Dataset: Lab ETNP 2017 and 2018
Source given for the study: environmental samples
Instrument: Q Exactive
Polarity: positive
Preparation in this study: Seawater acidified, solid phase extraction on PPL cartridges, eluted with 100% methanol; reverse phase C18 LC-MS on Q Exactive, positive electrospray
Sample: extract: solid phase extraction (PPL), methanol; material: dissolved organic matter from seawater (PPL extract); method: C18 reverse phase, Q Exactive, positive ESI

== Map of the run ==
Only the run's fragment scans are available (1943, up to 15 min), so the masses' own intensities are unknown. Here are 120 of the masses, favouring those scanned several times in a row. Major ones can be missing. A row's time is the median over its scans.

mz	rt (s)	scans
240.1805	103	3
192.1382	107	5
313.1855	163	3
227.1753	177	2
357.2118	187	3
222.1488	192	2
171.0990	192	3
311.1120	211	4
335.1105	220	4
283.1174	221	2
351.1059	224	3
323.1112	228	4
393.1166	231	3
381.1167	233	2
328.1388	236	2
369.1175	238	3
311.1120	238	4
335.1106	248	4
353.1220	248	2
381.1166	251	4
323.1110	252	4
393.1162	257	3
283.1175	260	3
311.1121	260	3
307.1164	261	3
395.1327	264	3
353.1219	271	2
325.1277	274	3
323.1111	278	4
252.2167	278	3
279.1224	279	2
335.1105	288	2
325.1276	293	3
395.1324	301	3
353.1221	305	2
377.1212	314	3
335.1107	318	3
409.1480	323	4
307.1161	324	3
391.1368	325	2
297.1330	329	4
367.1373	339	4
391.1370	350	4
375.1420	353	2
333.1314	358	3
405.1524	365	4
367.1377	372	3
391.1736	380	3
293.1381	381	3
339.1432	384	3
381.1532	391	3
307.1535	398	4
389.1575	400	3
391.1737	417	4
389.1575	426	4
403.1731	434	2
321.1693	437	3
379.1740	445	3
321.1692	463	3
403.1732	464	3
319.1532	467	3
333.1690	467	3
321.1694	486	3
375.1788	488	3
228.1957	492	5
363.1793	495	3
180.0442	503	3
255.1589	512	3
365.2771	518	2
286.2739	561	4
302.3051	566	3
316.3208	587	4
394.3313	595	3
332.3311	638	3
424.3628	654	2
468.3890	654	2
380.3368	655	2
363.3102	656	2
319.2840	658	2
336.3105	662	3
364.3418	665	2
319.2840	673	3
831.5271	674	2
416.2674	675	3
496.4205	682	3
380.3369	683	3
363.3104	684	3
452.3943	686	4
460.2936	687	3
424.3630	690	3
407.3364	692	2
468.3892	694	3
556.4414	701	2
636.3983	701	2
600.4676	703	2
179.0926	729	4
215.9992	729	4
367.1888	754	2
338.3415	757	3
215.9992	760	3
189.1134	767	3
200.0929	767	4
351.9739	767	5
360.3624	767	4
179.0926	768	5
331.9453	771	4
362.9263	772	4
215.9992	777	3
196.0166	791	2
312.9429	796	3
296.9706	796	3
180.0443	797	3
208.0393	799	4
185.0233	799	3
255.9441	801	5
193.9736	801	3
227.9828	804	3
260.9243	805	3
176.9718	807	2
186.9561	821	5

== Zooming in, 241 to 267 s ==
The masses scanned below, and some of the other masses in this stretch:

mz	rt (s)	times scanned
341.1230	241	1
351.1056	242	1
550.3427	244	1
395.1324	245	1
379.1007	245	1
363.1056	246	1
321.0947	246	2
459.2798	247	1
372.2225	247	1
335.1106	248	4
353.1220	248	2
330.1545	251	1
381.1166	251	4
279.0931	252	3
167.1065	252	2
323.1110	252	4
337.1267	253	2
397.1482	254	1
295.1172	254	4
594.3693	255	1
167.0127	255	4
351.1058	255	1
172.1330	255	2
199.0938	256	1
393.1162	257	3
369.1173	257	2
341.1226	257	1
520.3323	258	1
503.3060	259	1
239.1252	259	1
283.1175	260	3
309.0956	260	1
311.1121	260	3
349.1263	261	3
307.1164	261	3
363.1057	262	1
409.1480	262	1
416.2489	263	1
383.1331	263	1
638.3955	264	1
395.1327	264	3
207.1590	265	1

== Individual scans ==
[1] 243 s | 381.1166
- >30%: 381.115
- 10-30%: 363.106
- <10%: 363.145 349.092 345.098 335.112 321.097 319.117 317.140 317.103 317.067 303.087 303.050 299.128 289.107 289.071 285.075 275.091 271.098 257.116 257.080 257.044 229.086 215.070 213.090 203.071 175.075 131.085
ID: Losses from the precursor: H2O to 363.106, CH4O to 349.092, CH2O2 to 335.112, C2H4O2 to 321.097. Formula candidates: C18H21O9+ 0.74. Assuming C18H21O9+: peaks explained: 363.106 C18H19O8+, 349.092 C17H17O8+, 335.112 C17H19O7+, 321.097 C16H17O7+, 319.117 C17H19O6+, 303.087 C16H15O6+, 303.050 C15H11O7+, 289.107 C16H17O5+, 289.071 C15H13O6+, 285.075 C16H13O5+, 275.091 C15H15O5+, 257.080 C15H13O4+, 229.086 C14H13O3+, 215.070 C13H11O3+, 213.090 C14H13O2+, 175.075 C11H11O2+, 131.085 C10H11+. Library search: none.

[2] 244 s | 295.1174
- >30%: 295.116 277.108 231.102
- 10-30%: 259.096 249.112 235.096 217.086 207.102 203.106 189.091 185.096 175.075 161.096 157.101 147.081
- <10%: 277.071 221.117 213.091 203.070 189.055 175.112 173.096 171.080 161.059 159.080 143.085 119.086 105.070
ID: Composition C15H19O6+; not identified further. Estimated probability 0.99.
Peaks: 295.116 C15H19O6+ (precursor) | 277.108 C15H17O5+ | 259.096 C15H15O4+ | 249.112 C14H17O4+ | 235.096 C13H15O4+ | 231.102 C14H15O3+ | 221.117 C13H17O3+ | 217.086 C13H13O3+ | 213.091 C14H13O2+ | 207.102 C12H15O3+ | 203.106 C13H15O2+ | 203.070 C12H11O3+ | 189.091 C12H13O2+ | 189.055 C11H9O3+ | 185.096 C13H13O+ | 175.112 C12H15O+ | 175.075 C11H11O2+ | 173.096 C12H13O+ | 171.080 C12H11O+ | 161.096 C11H13O+ | 161.059 C10H9O2+ | 159.080 C11H11O+ | 157.101 C12H13+ | 147.081 C10H11O+ | 143.085 C11H11+ | 119.086 C9H11+ | 105.070 C8H9+

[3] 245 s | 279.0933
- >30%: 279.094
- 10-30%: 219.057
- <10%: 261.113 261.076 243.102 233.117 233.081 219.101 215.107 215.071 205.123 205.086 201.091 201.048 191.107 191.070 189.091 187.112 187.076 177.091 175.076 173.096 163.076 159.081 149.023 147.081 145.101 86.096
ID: Tentative composition C18H16OP+. A better scan would help confirm this.

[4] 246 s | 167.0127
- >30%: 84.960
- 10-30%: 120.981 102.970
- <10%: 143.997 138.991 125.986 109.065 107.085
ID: Likely inorganic or metal-containing ion. Estimated probability 0.80.

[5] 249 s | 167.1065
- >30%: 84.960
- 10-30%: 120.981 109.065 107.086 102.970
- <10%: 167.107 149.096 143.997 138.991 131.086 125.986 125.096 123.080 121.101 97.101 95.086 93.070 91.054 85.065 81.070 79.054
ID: C10H15O2+; most likely C10H14O2 as [M+H]+. No structure assigned. Some main peaks are unassigned, so the spectrum may be mixed.

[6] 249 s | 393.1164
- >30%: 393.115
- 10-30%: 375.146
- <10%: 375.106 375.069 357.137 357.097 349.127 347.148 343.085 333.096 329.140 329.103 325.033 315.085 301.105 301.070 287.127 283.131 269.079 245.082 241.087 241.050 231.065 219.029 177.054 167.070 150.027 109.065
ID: Losses from the precursor: H2O to 375.106, CO2 to 349.127, C2H4O2 to 333.096. By mass alone: 109.065 C7H9O+. Formula: undetermined. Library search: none.

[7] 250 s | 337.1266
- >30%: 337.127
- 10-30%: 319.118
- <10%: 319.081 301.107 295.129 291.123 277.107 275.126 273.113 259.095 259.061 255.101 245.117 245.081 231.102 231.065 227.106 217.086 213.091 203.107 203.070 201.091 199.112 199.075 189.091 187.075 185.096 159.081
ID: Tentative composition C17H21O7+. Another ion of the same compound would help confirm this. Estimated probability 0.75.
Peaks: 337.127 C17H21O7+ (precursor) | 319.118 C17H19O6+ | 301.107 C17H17O5+ | 291.123 C16H19O5+ | 277.107 C15H17O5+ | 273.113 C16H17O4+ | 255.101 C16H15O3+ | 245.117 C15H17O3+ | 245.081 C14H13O4+ | 231.102 C14H15O3+ | 231.065 C13H11O4+ | 227.106 C15H15O2+ | 217.086 C13H13O3+ | 213.091 C14H13O2+ | 203.107 C13H15O2+ | 203.070 C12H11O3+ | 201.091 C13H13O2+ | 199.112 C14H15O+ | 199.075 C13H11O2+ | 189.091 C12H13O2+ | 187.075 C12H11O2+ | 185.096 C13H13O+ | 159.081 C11H11O+

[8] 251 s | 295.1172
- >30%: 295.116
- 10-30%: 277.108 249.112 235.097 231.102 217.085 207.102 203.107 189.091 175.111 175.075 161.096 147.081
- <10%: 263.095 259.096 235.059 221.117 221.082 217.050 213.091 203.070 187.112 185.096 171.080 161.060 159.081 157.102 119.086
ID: Composition C15H19O6+; not identified further. Estimated probability 0.99.
Peaks: 295.116 C15H19O6+ (precursor) | 277.108 C15H17O5+ | 259.096 C15H15O4+ | 249.112 C14H17O4+ | 235.097 C13H15O4+ | 231.102 C14H15O3+ | 221.117 C13H17O3+ | 221.082 C12H13O4+ | 217.085 C13H13O3+ | 217.050 C12H9O4+ | 213.091 C14H13O2+ | 207.102 C12H15O3+ | 203.107 C13H15O2+ | 203.070 C12H11O3+ | 189.091 C12H13O2+ | 187.112 C13H15O+ | 185.096 C13H13O+ | 175.111 C12H15O+ | 175.075 C11H11O2+ | 171.080 C12H11O+ | 161.096 C11H13O+ | 161.060 C10H9O2+ | 159.081 C11H11O+ | 157.102 C12H13+ | 147.081 C10H11O+ | 119.086 C9H11+

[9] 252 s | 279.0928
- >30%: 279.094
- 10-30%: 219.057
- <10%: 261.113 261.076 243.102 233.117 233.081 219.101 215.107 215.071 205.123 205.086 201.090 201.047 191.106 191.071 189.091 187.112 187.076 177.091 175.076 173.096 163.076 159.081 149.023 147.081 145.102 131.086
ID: Tentative composition C18H16OP+. A better scan would help confirm this.

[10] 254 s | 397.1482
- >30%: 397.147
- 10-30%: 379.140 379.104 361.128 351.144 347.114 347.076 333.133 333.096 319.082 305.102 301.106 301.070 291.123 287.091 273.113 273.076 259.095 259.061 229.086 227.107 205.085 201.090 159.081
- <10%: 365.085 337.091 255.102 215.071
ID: C19H25O9+; most likely C19H24O9 as [M+H]+. No structure assigned. A better scan would help confirm this. Estimated probability 0.75.
Peaks: 397.147 C19H25O9+ (precursor) | 361.128 C19H21O7+ | 351.144 C18H23O7+ | 337.091 C16H17O8+ | 333.133 C18H21O6+ | 319.082 C16H15O7+ | 305.102 C16H17O6+ | 301.106 C17H17O5+ | 301.070 C16H13O6+ | 291.123 C16H19O5+ | 287.091 C16H15O5+ | 273.113 C16H17O4+ | 255.102 C16H15O3+ | 229.086 C14H13O3+ | 227.107 C15H15O2+ | 205.085 C12H13O3+ | 201.090 C13H13O2+ | 159.081 C11H11O+

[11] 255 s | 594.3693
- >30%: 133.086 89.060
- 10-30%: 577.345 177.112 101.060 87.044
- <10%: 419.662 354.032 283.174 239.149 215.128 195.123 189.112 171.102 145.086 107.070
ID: C25H56NO14+; most likely C25H52O14 as [M+NH4]+. No structure assigned. Estimated probability 0.97. Likely class: Glycerolipids.
Peaks: 577.345 C25H53O14+ | 215.128 C11H19O4+ | 195.123 C8H19O5+ | 177.112 C8H17O4+ | 145.086 C7H13O3+ | 133.086 C6H13O3+ | 101.060 C5H9O2+ | 89.060 C4H9O2+ | 87.044 C4H7O2+
Possible structures for C25H52O14 [M+NH4]+ (probability): OCCOCCOCCOCCOCCOCCOCC(O)COCCOCCOCCOCCOCCO (in silico) (0.07) | OCCOCCOCCOCCOCCOCCOCCOCCOCCOCCOCCOCC(O)CO (in silico) (0.05) | COC(O)COCCOCCOCCOCCOCCOCCOCCOCCOCCOCCOCCO (0.04) | OCCOCCOCCOCCOCCOCCOCCOCC(O)COCCOCCOCCOCCO (in silico) (0.03) | not listed (0.81)

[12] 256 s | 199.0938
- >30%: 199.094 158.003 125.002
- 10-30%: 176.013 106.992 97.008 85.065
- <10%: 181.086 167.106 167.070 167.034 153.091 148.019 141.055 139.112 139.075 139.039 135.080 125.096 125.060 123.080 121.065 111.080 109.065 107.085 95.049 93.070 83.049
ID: By mass alone: 139.039 C7H7O3+, 125.060 C7H9O2+, 85.065 C5H9O+. Formula: undetermined. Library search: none.

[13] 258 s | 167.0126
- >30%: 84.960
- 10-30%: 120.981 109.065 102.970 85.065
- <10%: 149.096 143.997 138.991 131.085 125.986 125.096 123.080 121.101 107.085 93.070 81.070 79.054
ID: Likely inorganic or metal-containing ion. Estimated probability 0.80.

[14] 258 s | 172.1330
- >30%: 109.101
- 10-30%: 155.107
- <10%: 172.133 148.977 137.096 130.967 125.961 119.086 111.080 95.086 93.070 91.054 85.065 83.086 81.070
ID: C9H18NO2+; most likely C9H14O2 as [M+NH4]+. No structure assigned. Estimated probability 0.83.
Peaks: 172.133 C9H18NO2+ (precursor) | 155.107 C9H15O2+ | 137.096 C9H13O+ | 119.086 C9H11+ | 111.080 C7H11O+ | 109.101 C8H13+ | 95.086 C7H11+ | 83.086 C6H11+ | 81.070 C6H9+

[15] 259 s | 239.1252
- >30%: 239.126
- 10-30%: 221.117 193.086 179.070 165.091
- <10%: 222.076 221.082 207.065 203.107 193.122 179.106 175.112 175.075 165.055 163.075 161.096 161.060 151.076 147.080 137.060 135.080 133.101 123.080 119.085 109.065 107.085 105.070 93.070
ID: C11H20NaO4+; most likely C11H20O4 as [M+Na]+. No structure assigned. A better scan would help confirm this. Estimated probability 0.88.
Peaks: 239.126 C11H20NaO4+ (precursor) | 179.106 C11H15O2+ | 165.091 C10H13O2+ | 161.096 C11H13O+ | 151.076 C9H11O2+ | 147.080 C10H11O+ | 137.060 C8H9O2+ | 135.080 C9H11O+ | 133.101 C10H13+ | 123.080 C8H11O+ | 119.085 C9H11+ | 109.065 C7H9O+ | 107.085 C8H11+ | 105.070 C8H9+ | 93.070 C7H9+

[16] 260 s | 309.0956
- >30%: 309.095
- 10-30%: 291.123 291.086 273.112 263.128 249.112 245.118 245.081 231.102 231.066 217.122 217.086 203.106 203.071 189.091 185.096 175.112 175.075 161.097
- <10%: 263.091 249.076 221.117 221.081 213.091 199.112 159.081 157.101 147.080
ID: Losses from the precursor: H2O to 291.086, CH2O2 to 263.091, C2H4O2 to 249.076, CH2O2 + H2O to 245.081. By mass alone: 157.101 C12H13+. Formula: undetermined. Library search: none.

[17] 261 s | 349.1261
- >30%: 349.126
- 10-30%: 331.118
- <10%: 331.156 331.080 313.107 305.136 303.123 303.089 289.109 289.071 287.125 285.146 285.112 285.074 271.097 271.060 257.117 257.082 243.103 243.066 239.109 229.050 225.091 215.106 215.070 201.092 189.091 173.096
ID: Tentative composition C16H22NaO7+. Another ion of the same compound would help confirm this.

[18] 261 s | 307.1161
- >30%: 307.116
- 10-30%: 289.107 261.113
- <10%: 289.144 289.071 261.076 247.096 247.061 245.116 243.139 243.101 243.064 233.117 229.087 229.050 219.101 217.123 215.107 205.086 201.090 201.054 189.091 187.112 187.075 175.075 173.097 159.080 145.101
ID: Losses from the precursor: H2O to 289.107, C2H4O2 to 247.096, CH2O2 + H2O to 243.101, C2H2O3 to 233.117. By mass alone: 145.101 C11H13+. Formula: undetermined. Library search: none.

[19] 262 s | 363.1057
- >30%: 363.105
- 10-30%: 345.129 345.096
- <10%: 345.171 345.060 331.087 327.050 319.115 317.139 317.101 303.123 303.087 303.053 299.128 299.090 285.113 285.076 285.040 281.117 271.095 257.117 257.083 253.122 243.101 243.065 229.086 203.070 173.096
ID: Tentative composition C16H20NaO8+. Another ion of the same compound would help confirm this.

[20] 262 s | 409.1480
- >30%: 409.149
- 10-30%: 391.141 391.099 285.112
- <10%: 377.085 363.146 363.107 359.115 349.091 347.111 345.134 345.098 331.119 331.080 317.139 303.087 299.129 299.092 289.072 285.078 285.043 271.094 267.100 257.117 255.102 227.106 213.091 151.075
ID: Tentative composition C20H25O9+. A better scan would help confirm this. Estimated probability 0.72.
Peaks: 409.149 C20H25O9+ (precursor) | 363.107 C18H19O8+ | 349.091 C17H17O8+ | 345.134 C19H21O6+ | 345.098 C18H17O7+ | 317.139 C18H21O5+ | 299.129 C18H19O4+ | 299.092 C17H15O5+ | 285.112 C17H17O4+ | 257.117 C16H17O3+ | 255.102 C16H15O3+ | 227.106 C15H15O2+ | 213.091 C14H13O2+ | 151.075 C9H11O2+

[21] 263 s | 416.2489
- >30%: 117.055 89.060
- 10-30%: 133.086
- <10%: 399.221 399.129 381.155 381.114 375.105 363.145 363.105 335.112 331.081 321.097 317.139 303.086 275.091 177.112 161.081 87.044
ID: Tentatively COC(=O)COCCOCCOCCOCCOCCOCCOCCO or a related isomer (C17H34O10, [M+NH4]+). Estimated probability 0.52. Likely class: Carboxylic acids and derivatives.
Peaks: 177.112 C8H17O4+ | 161.081 C7H13O4+ | 133.086 C6H13O3+ | 117.055 C5H9O3+ | 89.060 C4H9O2+
Possible structures for C17H34O10 [M+NH4]+ (probability): COC(=O)COCCOCCOCCOCCOCCOCCOCCO (0.38) | not listed (0.62)

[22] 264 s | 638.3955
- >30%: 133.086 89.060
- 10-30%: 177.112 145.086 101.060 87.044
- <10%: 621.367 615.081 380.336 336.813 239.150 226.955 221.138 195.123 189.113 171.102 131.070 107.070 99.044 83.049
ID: C27H60NO15+; most likely C27H56O15 as [M+NH4]+. No structure assigned. Estimated probability 0.96. Likely class: Glycerolipids.
Peaks: 195.123 C8H19O5+ | 177.112 C8H17O4+ | 145.086 C7H13O3+ | 133.086 C6H13O3+ | 131.070 C6H11O3+ | 101.060 C5H9O2+ | 89.060 C4H9O2+ | 87.044 C4H7O2+
Possible structures for C27H56O15 [M+NH4]+ (probability): OCCOCCOCCOCCOCCOCCOCCOCCOCCOCCOCCOCOCCOCCO (0.11) | OCCOCCOCCOCCOCCOCCOCC(O)COCCOCCOCCOCCOCCOCCO (in silico) (0.10) | not listed (0.79)

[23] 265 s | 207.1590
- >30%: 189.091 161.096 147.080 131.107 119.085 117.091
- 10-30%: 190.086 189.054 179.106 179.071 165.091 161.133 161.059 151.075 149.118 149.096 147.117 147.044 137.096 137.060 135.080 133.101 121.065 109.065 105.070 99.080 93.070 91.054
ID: C10H23O4+; most likely C10H22O4 as [M+H]+. No structure assigned.

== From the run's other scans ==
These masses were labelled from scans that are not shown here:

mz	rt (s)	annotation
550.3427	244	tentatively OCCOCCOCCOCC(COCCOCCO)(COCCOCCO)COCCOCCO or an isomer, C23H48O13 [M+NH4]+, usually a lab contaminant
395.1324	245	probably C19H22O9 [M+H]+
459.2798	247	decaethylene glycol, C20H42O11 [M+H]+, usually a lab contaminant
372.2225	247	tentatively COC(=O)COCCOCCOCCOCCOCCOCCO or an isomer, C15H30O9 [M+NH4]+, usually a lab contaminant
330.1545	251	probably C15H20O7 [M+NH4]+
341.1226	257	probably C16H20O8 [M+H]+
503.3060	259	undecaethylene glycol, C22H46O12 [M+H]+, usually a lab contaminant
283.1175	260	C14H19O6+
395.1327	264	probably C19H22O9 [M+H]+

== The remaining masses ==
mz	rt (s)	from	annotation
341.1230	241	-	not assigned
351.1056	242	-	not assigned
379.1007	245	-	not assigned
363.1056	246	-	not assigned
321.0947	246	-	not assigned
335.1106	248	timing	probably [M+Na]+ of the molecule that gives 330.1545 (C15H20O7)
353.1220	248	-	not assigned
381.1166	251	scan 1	not assigned
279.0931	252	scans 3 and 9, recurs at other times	tentatively C18H16OP+ (perhaps background, or a peak's tail)
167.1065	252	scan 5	probably C10H14O2 [M+H]+ (the spectrum may be mixed)
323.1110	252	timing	probably [M+H-H2O]+ of the molecule that gives 341.1226 (C16H20O8)
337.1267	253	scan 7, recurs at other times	tentatively C17H21O7+ (perhaps background, or a peak's tail)
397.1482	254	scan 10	probably C19H24O9 [M+H]+
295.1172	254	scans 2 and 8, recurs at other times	C15H19O6+ (perhaps background, or a peak's tail)
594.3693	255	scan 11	probably C25H52O14 [M+NH4]+, in a PEG-type series, so probably a contaminant
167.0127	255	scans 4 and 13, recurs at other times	probably an inorganic or metal-containing ion (perhaps background, or a peak's tail)
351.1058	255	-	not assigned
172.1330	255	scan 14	probably C9H14O2 [M+NH4]+
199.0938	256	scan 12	not assigned
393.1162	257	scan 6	not assigned
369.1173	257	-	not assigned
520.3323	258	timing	probably [M+NH4]+ of the molecule that gives 503.3060 (undecaethylene glycol), usually a lab contaminant
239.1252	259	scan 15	probably C11H20O4 [M+Na]+
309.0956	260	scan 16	not assigned
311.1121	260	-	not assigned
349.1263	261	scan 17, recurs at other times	tentatively C16H22NaO7+ (perhaps background, or a peak's tail)
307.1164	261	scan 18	not assigned
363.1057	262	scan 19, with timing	probably [M+Na]+ of the molecule that gives 341.1226 (C16H20O8)
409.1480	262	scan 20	tentatively C20H25O9+
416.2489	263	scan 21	tentatively COC(=O)COCCOCCOCCOCCOCCOCCOCCO or an isomer, C17H34O10 [M+NH4]+, usually a lab contaminant
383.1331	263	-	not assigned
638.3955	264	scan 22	probably C27H56O15 [M+NH4]+, in a PEG-type series, so probably a contaminant
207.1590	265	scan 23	probably C10H22O4 [M+H]+

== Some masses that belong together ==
- At 251 s, 2 masses probably come from one molecule, C15H20O7: 330.1545 [M+NH4]+ and 335.1106 [M+Na]+.
- At 257 s, 3 masses probably come from one molecule, C16H20O8: 341.1226 [M+H]+, 363.1057 [M+Na]+ and 323.1110 [M+H-H2O]+.
- At 259 s, 2 masses probably come from one molecule, undecaethylene glycol (C22H46O12), usually a lab contaminant: 503.3060 [M+H]+ and 520.3323 [M+NH4]+.